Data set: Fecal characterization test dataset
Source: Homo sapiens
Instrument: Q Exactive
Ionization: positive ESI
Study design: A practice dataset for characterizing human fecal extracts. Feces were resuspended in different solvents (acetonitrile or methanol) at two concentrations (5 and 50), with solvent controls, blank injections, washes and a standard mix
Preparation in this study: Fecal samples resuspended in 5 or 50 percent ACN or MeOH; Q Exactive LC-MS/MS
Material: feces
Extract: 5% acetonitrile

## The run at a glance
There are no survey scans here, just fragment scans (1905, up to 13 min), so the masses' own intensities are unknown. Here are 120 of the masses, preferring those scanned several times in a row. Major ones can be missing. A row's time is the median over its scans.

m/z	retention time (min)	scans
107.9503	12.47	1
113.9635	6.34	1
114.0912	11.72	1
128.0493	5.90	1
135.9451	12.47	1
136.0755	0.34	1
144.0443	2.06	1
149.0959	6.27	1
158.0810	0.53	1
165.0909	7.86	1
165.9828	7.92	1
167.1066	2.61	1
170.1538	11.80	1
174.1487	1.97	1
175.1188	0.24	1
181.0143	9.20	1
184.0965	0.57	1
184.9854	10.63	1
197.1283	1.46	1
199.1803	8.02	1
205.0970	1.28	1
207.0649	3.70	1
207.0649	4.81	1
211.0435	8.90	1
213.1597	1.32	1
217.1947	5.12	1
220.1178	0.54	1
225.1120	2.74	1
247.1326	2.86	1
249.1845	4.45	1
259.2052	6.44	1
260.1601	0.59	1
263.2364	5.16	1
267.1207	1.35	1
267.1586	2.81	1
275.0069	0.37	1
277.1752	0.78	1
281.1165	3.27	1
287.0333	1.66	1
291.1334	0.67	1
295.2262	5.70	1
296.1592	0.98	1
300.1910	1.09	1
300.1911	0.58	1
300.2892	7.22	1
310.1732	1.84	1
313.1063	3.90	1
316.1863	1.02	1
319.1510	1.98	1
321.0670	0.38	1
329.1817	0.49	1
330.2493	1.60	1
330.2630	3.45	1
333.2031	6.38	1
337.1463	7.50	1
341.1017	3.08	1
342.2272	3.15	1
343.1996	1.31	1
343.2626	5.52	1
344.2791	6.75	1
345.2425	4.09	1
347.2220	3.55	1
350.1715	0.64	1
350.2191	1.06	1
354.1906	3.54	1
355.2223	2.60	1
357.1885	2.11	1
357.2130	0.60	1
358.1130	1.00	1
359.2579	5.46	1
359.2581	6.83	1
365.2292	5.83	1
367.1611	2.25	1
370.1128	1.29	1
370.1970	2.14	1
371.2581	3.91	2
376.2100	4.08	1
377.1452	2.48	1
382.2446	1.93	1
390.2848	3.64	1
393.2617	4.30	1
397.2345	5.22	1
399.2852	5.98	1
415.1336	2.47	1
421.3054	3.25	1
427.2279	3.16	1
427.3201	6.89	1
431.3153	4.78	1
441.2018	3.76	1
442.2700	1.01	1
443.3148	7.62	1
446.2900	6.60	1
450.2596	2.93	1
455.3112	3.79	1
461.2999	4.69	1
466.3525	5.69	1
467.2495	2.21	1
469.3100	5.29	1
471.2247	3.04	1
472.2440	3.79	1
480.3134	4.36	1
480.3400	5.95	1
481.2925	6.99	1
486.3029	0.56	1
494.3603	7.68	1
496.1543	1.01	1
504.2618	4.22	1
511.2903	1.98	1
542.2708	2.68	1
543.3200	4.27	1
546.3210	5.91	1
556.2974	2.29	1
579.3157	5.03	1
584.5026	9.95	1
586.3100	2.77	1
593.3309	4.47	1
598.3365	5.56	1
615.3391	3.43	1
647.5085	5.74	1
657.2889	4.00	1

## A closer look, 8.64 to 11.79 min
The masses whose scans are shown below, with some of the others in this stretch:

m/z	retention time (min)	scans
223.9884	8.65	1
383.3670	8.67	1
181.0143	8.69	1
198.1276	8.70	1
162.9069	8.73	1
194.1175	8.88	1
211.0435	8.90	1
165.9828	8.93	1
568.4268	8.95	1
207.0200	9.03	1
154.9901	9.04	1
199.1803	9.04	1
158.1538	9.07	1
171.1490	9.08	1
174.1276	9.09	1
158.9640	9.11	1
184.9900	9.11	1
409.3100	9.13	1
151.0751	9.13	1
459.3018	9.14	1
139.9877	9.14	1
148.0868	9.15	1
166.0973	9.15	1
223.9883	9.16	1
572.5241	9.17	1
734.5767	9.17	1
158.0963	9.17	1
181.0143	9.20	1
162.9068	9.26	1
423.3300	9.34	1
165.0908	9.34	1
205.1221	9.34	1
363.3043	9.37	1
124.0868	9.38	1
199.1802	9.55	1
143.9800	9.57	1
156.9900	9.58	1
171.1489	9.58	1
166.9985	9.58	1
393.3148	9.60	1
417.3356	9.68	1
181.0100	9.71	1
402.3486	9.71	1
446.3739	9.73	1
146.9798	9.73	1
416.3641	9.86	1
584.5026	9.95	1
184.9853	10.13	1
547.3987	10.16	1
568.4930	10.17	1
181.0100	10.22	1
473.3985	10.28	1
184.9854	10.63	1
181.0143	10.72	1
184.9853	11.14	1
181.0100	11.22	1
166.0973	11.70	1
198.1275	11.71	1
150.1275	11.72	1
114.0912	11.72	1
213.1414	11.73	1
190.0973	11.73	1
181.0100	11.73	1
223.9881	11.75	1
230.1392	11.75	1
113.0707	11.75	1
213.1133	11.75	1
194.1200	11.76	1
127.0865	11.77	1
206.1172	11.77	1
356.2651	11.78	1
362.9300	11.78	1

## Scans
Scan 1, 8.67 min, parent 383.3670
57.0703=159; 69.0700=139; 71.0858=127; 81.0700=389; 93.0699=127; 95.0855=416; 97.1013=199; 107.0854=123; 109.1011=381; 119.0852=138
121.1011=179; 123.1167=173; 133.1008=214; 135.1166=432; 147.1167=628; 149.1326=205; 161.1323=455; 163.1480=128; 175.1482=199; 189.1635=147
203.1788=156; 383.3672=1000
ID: The ion is C28H47+. Likely class: Steroids and steroid derivatives.
Assigned peaks:
- m/z 57.0703 C4H9+
- m/z 69.0700 C5H9+
- m/z 71.0858 C5H11+
- m/z 81.0700 C6H9+
- m/z 93.0699 C7H9+
- m/z 95.0855 C7H11+
- m/z 97.1013 C7H13+
- m/z 107.0854 C8H11+
- m/z 109.1011 C8H13+
- m/z 119.0852 C9H11+
- m/z 121.1011 C9H13+
- m/z 123.1167 C9H15+
- m/z 133.1008 C10H13+
- m/z 135.1166 C10H15+
- m/z 147.1167 C11H15+
- m/z 149.1326 C11H17+
- m/z 161.1323 C12H17+
- m/z 163.1480 C12H19+
- m/z 175.1482 C13H19+
- m/z 189.1635 C14H21+
- m/z 203.1788 C15H23+
- m/z 383.3672 C28H47+ (precursor)

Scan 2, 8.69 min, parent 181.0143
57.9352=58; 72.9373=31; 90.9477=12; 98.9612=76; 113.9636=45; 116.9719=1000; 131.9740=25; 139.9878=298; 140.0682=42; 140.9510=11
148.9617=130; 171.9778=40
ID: Reads as inorganic or metal-containing ion.

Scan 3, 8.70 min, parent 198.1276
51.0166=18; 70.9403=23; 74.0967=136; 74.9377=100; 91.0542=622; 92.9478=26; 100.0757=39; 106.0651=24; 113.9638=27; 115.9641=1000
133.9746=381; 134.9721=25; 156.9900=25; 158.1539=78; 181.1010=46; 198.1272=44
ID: The ion is C14H16N+. Some main peaks are unassigned, so the spectrum may be mixed.

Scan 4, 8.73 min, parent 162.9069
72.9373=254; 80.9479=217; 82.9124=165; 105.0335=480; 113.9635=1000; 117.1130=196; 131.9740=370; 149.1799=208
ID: Reads as inorganic or metal-containing ion.

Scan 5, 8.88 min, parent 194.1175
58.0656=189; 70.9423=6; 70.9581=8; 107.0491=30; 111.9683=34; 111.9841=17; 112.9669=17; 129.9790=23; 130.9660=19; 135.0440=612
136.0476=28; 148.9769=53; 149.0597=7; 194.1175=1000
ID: [M]+ of C11H16NO2; a weak lead is (4-carboxyphenyl)methyl-trimethylazanium, C[N+](C)(C)Cc1ccc(C(=O)O)cc1 or something close to it.
Chance of each structure for C11H16NO2 [M]+:
- (4-carboxyphenyl)methyl-trimethylazanium, C[N+](C)(C)Cc1ccc(C(=O)O)cc1: 35%
- (3-carboxyphenyl)methyl-trimethylazanium, C[N+](C)(C)Cc1cccc(C(=O)O)c1: 6%
- other: 59%
Assigned peaks:
- m/z 58.0656 C3H8N+
- m/z 107.0491 C7H7O+
- m/z 135.0440 C8H7O2+
- m/z 194.1175 C11H16NO2+ (precursor)

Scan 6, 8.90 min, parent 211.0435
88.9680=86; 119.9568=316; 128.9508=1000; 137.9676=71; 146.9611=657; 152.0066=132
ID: Reads as inorganic or metal-containing ion.

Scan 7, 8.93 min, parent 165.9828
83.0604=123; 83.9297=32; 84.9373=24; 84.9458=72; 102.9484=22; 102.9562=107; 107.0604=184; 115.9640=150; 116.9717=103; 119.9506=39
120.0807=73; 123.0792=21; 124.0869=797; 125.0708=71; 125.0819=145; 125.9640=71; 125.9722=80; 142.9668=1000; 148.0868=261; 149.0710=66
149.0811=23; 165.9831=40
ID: No formula scored well. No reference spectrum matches.

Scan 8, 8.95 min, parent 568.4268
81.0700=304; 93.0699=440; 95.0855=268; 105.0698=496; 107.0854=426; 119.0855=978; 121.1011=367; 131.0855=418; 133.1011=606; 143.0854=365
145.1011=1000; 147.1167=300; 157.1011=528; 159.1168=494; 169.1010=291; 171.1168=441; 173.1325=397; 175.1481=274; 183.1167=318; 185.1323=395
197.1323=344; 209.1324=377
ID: By mass alone: 173.1325 C13H17+, 171.1168 C13H15+, 169.1010 C13H13+, 159.1168 C12H15+, 157.1011 C12H13+, 147.1167 C11H15+, 145.1011 C11H13+, 143.0854 C11H11+, 133.1011 C10H13+, 131.0855 C10H11+, 121.1011 C9H13+, 119.0855 C9H11+, 107.0854 C8H11+, 105.0698 C8H9+, 95.0855 C7H11+, 93.0699 C7H9+, 81.0700 C6H9+. Ranked ion formulas (unconfirmed): C36H59NO2P+ 0.18. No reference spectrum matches.

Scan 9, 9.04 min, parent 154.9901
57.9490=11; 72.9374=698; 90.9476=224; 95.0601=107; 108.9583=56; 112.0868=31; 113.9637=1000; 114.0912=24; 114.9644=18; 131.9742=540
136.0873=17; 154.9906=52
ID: Reads as inorganic or metal-containing ion.

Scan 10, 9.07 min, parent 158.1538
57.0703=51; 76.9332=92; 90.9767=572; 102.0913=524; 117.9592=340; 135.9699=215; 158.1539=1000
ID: Likely formula C9H19NO ([M+H]+, ion C9H20NO+).

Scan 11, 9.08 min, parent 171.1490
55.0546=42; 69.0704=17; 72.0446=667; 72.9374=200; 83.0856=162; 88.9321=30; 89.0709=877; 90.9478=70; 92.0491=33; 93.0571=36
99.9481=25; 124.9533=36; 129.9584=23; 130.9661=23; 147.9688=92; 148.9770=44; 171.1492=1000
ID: [M+H]+ of C9H18N2O; best candidate, uncertain: 3-Cyclohexyl-1,1-dimethylurea, CN(C)C(=O)NC1CCCCC1.
Chance of each structure for C9H18N2O [M+H]+:
- 3-Cyclohexyl-1,1-dimethylurea, CN(C)C(=O)NC1CCCCC1: 59%
- other: 41%
Assigned peaks:
- m/z 55.0546 C4H7+
- m/z 72.0446 C3H6NO+
- m/z 83.0856 C6H11+
- m/z 89.0709 C3H9N2O+
- m/z 171.1492 C9H19N2O+ (precursor)

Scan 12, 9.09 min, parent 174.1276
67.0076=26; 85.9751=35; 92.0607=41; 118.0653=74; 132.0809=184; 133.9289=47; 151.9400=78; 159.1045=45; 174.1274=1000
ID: [M+H]+ of C12H15N; best candidate, uncertain: 2,2,4-Trimethyl-1,2-dihydroquinoline, CC1=CC(C)(C)Nc2ccccc21.
Chance of each structure:
- 2,2,4-Trimethyl-1,2-dihydroquinoline, CC1=CC(C)(C)Nc2ccccc21 as [M+H]+: 56%
- 1,2,2,3-tetramethylindol-1-ium, CC1=c2ccccc2=[N+](C)C1(C)C as [M]+: 3%
- other: 41%
Assigned peaks:
- m/z 118.0653 C8H8N+
- m/z 132.0809 C9H10N+
- m/z 159.1045 C11H13N+•
- m/z 174.1274 C12H16N+ (precursor)

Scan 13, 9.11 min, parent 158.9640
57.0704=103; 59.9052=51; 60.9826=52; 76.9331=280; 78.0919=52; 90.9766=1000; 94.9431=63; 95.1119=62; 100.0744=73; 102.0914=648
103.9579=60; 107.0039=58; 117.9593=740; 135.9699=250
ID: Reads as salt cluster ion.

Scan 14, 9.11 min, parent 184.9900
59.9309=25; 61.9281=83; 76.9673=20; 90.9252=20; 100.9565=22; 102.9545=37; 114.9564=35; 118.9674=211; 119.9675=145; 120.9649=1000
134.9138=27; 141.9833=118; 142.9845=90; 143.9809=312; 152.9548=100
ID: Reads as inorganic or metal-containing ion.

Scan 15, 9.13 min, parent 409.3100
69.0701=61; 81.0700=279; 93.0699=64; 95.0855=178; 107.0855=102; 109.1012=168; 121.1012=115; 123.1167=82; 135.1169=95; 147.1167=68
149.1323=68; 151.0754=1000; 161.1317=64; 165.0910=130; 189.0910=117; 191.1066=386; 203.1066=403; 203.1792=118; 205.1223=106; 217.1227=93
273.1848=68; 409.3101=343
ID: The ion is C28H41O2+. Likely class: Prenol lipids.
Chance of each structure for C28H42O3 [M+H-H2O]+:
- 13'-Hydroxy-gamma-tocotrienol, CC(=CCCC(C)=CCCC(C)=CCCC1(C)CCc2cc(O)c(C)c(C)c2O1)CO: 10%
- other: 90%
Assigned peaks:
- m/z 69.0701 C5H9+
- m/z 81.0700 C6H9+
- m/z 93.0699 C7H9+
- m/z 95.0855 C7H11+
- m/z 107.0855 C8H11+
- m/z 109.1012 C8H13+
- m/z 121.1012 C9H13+
- m/z 123.1167 C9H15+
- m/z 135.1169 C10H15+
- m/z 147.1167 C11H15+
- m/z 149.1323 C11H17+
- m/z 151.0754 C9H11O2+
- m/z 161.1317 C12H17+
- m/z 165.0910 C10H13O2+
- m/z 189.0910 C12H13O2+
- m/z 191.1066 C12H15O2+
- m/z 203.1066 C13H15O2+
- m/z 203.1792 C15H23+
- m/z 205.1223 C13H17O2+
- m/z 217.1227 C14H17O2+
- m/z 273.1848 C18H25O2+
- m/z 409.3101 C28H41O2+ (precursor)

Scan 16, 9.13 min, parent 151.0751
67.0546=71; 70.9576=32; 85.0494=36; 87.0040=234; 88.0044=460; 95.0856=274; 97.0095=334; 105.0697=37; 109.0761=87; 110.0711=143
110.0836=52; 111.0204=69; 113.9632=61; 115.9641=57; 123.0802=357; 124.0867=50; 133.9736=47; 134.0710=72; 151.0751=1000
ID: The ion is C9H11O2+.

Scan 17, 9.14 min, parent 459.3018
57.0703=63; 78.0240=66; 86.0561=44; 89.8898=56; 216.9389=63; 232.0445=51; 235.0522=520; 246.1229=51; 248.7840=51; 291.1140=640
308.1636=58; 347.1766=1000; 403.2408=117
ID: Likely formula C28H43O3P ([M+H]+, ion C28H44O3P+). Likely class: Benzene and substituted derivatives.
Chance of each structure for C28H43O3P [M+H]+:
- bis(2,4-ditert-butylphenyl) hydrogen phosphite, CC(C)(C)c1ccc(OP(O)Oc2ccc(C(C)(C)C)cc2C(C)(C)C)c(C(C)(C)C)c1: 49%
- bis(3,5-ditert-butylphenyl) hydrogen phosphite, CC(C)(C)c1cc(OP(O)Oc2cc(C(C)(C)C)cc(C(C)(C)C)c2)cc(C(C)(C)C)c1: 3%
- bis(3,4-ditert-butylphenyl) hydrogen phosphite, CC(C)(C)c1ccc(OP(O)Oc2ccc(C(C)(C)C)c(C(C)(C)C)c2)cc1C(C)(C)C: 3%
- other: 45%
Assigned peaks:
- m/z 57.0703 C4H9+
- m/z 235.0522 C12H12O3P+
- m/z 291.1140 C16H20O3P+
- m/z 347.1766 C20H28O3P+
- m/z 403.2408 C24H36O3P+

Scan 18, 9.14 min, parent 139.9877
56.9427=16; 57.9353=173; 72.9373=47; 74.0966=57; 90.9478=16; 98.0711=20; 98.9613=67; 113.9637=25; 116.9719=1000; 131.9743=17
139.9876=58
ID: Likely nickel adduct ion: NiC4H6N2+.

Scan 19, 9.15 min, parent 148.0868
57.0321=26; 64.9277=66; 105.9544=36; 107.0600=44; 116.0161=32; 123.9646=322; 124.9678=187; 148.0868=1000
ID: Tentative composition C8H10N3+.

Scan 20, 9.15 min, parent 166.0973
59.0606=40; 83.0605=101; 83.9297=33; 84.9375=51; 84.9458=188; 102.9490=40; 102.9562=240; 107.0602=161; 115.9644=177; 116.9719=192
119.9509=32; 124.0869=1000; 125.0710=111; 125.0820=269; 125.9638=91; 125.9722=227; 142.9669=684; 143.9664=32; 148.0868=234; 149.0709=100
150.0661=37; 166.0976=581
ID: Likely formula C8H11N3O ([M+H]+, ion C8H12N3O+).

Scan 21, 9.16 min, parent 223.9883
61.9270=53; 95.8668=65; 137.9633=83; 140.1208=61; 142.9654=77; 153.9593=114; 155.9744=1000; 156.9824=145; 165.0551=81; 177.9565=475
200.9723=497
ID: Reads as inorganic or metal-containing ion.

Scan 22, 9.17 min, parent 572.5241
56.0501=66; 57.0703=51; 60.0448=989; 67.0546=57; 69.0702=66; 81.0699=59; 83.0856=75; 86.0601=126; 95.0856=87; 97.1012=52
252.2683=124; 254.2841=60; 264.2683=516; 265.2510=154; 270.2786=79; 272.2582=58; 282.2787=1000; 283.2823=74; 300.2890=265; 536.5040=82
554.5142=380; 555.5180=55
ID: Likely formula C34H69NO5 ([M+H]+, ion C34H70NO5+). Likely class: Sphingolipids.
Assigned peaks:
- m/z 56.0501 C3H6N+
- m/z 57.0703 C4H9+
- m/z 60.0448 C2H6NO+
- m/z 67.0546 C5H7+
- m/z 69.0702 C5H9+
- m/z 81.0699 C6H9+
- m/z 83.0856 C6H11+
- m/z 86.0601 C4H8NO+
- m/z 95.0856 C7H11+
- m/z 97.1012 C7H13+
- m/z 252.2683 C17H34N+
- m/z 254.2841 C17H36N+
- m/z 264.2683 C18H34N+
- m/z 270.2786 C17H36NO+
- m/z 272.2582 C16H34NO2+
- m/z 282.2787 C18H36NO+
- m/z 300.2890 C18H38NO2+
- m/z 536.5040 C34H66NO3+
- m/z 554.5142 C34H68NO4+

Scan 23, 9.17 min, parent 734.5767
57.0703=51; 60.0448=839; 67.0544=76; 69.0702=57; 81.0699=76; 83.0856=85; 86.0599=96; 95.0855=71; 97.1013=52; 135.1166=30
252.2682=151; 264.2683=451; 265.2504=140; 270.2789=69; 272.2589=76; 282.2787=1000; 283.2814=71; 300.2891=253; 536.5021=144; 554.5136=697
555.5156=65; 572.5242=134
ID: Likely formula C40H79NO10 ([M+H]+, ion C40H80NO10+).
Assigned peaks:
- m/z 57.0703 C4H9+
- m/z 60.0448 C2H6NO+
- m/z 67.0544 C5H7+
- m/z 69.0702 C5H9+
- m/z 81.0699 C6H9+
- m/z 83.0856 C6H11+
- m/z 86.0599 C4H8NO+
- m/z 95.0855 C7H11+
- m/z 97.1013 C7H13+
- m/z 252.2682 C17H34N+
- m/z 264.2683 C18H34N+
- m/z 270.2789 C17H36NO+
- m/z 272.2589 C16H34NO2+
- m/z 282.2787 C18H36NO+
- m/z 300.2891 C18H38NO2+
- m/z 536.5021 C34H66NO3+
- m/z 554.5136 C34H68NO4+
- m/z 572.5242 C34H70NO5+

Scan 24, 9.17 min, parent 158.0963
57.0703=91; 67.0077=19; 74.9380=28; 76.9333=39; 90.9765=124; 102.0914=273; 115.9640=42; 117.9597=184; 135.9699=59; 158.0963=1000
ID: By mass alone: 57.0703 C4H9+. No formula scored well. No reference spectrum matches.

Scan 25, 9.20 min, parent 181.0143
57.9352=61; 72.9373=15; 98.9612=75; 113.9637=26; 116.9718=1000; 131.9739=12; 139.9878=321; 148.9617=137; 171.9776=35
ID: Reads as inorganic or metal-containing ion.

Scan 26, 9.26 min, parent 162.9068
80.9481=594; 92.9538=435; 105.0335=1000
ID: Reads as inorganic or metal-containing ion. A better scan would help confirm this.

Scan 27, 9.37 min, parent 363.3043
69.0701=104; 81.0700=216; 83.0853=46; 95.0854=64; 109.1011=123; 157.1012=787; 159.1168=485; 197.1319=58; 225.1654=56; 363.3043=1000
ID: The ion is best explained as C27H39+.
Assigned peaks:
- m/z 69.0701 C5H9+
- m/z 81.0700 C6H9+
- m/z 83.0853 C6H11+
- m/z 95.0854 C7H11+
- m/z 109.1011 C8H13+
- m/z 157.1012 C12H13+
- m/z 159.1168 C12H15+
- m/z 197.1319 C15H17+
- m/z 363.3043 C27H39+ (precursor)

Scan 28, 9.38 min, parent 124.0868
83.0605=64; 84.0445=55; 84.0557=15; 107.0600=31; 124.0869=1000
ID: The ion is C6H10N3+. Likely class: Diazines.
Assigned peaks:
- m/z 83.0605 C4H7N2+
- m/z 84.0557 C3H6N3+
- m/z 107.0600 C6H7N2+
- m/z 124.0869 C6H10N3+ (precursor)

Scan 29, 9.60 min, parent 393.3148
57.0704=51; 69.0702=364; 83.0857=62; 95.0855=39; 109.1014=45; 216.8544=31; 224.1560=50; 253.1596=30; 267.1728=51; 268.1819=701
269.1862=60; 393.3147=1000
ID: The ion is C28H41O+.
Assigned peaks:
- m/z 57.0704 C4H9+
- m/z 69.0702 C5H9+
- m/z 83.0857 C6H11+
- m/z 95.0855 C7H11+
- m/z 109.1014 C8H13+
- m/z 253.1596 C18H21O+
- m/z 268.1819 C19H24O+•
- m/z 393.3147 C28H41O+ (precursor)

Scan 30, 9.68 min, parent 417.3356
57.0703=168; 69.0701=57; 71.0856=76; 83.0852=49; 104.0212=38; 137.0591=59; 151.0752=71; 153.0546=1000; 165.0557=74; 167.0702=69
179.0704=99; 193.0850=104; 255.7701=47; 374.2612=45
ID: The ion is C27H45O3+.
Assigned peaks:
- m/z 57.0703 C4H9+
- m/z 69.0701 C5H9+
- m/z 71.0856 C5H11+
- m/z 83.0852 C6H11+
- m/z 137.0591 C8H9O2+
- m/z 151.0752 C9H11O2+
- m/z 153.0546 C8H9O3+
- m/z 167.0702 C9H11O3+
- m/z 179.0704 C10H11O3+
- m/z 193.0850 C11H13O3+

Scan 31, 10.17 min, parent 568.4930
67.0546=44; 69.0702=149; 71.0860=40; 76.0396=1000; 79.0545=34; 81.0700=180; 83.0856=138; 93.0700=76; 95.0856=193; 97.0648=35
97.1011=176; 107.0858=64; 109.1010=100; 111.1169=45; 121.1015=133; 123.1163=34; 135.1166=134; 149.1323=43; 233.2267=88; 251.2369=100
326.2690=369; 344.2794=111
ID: The ion is C34H66NO5+. Likely class: Carboxylic acids and derivatives.
Assigned peaks:
- m/z 67.0546 C5H7+
- m/z 69.0702 C5H9+
- m/z 76.0396 C2H6NO2+
- m/z 81.0700 C6H9+
- m/z 83.0856 C6H11+
- m/z 93.0700 C7H9+
- m/z 95.0856 C7H11+
- m/z 97.1011 C7H13+
- m/z 107.0858 C8H11+
- m/z 109.1010 C8H13+
- m/z 111.1169 C8H15+
- m/z 121.1015 C9H13+
- m/z 135.1166 C10H15+
- m/z 149.1323 C11H17+
- m/z 233.2267 C17H29+
- m/z 251.2369 C17H31O+
- m/z 326.2690 C19H36NO3+
- m/z 344.2794 C19H38NO4+

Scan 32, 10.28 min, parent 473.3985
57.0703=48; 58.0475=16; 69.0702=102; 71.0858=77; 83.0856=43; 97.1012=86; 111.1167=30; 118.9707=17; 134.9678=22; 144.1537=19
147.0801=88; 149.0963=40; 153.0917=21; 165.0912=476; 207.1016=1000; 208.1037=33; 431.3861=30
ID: Level 2: alpha-TOCHOPHERYL ACETATE | C31H52O3 | [M+H]+ | CC(=O)Oc1c(C)c(C)c2c(c1C)CCC(C)(CCCC(C)CCCC(C)CCCC(C)C)O2 Branching and double-bond position are not determined by this spectrum.
Assigned peaks:
- m/z 57.0703 C4H9+
- m/z 69.0702 C5H9+
- m/z 71.0858 C5H11+
- m/z 83.0856 C6H11+
- m/z 97.1012 C7H13+
- m/z 111.1167 C8H15+
- m/z 147.0801 C10H11O+
- m/z 149.0963 C10H13O+
- m/z 153.0917 C9H13O2+
- m/z 165.0912 C10H13O2+
- m/z 207.1016 C12H15O3+

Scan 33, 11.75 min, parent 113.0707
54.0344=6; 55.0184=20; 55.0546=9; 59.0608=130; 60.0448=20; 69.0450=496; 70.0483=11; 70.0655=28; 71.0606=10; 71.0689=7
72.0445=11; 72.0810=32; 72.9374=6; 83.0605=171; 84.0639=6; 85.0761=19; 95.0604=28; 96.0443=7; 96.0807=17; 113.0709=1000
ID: The ion is C5H9N2O+. Likely class: Azoles.
Assigned peaks:
- m/z 55.0184 C3H3O+
- m/z 59.0608 C2H7N2+
- m/z 69.0450 C3H5N2+
- m/z 70.0655 C4H8N+
- m/z 83.0605 C4H7N2+
- m/z 95.0604 C5H7N2+
- m/z 113.0709 C5H9N2O+ (precursor)

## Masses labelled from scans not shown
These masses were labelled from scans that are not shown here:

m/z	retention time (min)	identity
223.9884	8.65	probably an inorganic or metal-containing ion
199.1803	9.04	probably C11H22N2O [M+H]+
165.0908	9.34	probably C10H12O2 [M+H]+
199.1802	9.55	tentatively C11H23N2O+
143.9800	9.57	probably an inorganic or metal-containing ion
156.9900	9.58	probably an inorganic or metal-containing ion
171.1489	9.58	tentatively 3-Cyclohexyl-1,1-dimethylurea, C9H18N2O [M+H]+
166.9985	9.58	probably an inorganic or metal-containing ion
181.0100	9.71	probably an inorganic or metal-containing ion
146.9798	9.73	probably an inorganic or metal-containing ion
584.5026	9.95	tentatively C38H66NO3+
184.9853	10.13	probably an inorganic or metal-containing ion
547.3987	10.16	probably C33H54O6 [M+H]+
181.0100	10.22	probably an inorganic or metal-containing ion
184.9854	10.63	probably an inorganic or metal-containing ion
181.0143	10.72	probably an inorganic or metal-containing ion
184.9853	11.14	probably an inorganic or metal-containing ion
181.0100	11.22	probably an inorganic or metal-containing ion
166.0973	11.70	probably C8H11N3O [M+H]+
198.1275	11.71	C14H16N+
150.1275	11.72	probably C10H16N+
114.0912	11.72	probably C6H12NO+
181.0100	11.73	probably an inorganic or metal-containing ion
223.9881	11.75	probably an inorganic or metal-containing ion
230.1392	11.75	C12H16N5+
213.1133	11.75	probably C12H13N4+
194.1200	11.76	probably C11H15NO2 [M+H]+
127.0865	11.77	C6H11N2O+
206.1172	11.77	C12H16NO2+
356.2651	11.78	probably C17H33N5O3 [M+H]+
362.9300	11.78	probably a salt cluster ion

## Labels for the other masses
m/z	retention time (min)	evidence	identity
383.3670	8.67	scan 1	C28H47+
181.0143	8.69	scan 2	probably an inorganic or metal-containing ion
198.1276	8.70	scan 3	probably C14H16N+ (the spectrum may be mixed)
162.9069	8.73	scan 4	probably an inorganic or metal-containing ion
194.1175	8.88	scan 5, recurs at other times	tentatively (4-carboxyphenyl)methyl-trimethylazanium or an isomer, C11H16NO2 [M]+, usually a lab contaminant (perhaps background, or a peak's tail)
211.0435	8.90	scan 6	probably an inorganic or metal-containing ion
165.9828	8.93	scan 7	unknown
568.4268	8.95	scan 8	unknown
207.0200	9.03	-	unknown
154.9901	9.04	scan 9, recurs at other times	probably an inorganic or metal-containing ion (perhaps background, or a peak's tail)
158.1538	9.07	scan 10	probably C9H19NO [M+H]+
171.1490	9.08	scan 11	tentatively 3-Cyclohexyl-1,1-dimethylurea, C9H18N2O [M+H]+
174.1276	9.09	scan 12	tentatively 2,2,4-Trimethyl-1,2-dihydroquinoline, C12H15N [M+H]+, usually a lab contaminant
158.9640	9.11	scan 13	probably a salt cluster ion
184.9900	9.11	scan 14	probably an inorganic or metal-containing ion
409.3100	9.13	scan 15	C28H41O2+
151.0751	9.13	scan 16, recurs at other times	probably C9H11O2+ (perhaps background, or a peak's tail)
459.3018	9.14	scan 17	probably C28H43O3P [M+H]+
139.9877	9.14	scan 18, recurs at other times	probably a nickel adduct ion (perhaps background, or a peak's tail)
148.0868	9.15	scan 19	tentatively C8H10N3+
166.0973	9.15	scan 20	probably C8H11N3O [M+H]+
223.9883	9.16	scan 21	probably an inorganic or metal-containing ion
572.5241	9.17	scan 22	probably C34H69NO5 [M+H]+
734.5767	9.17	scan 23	probably C40H79NO10 [M+H]+
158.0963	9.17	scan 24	unknown
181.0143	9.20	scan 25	probably an inorganic or metal-containing ion
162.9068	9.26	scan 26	probably an inorganic or metal-containing ion
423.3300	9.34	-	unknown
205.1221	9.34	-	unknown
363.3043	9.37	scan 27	C27H39+
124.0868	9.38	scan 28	C6H10N3+
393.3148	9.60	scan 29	C28H41O+
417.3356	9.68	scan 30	C27H45O3+
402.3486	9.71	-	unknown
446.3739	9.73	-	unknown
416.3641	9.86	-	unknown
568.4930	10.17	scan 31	C34H66NO5+
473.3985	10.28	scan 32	putatively alpha-TOCHOPHERYL ACETATE or an isomer, C31H52O3 [M+H]+
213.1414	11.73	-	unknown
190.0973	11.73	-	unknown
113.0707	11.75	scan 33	C5H9N2O+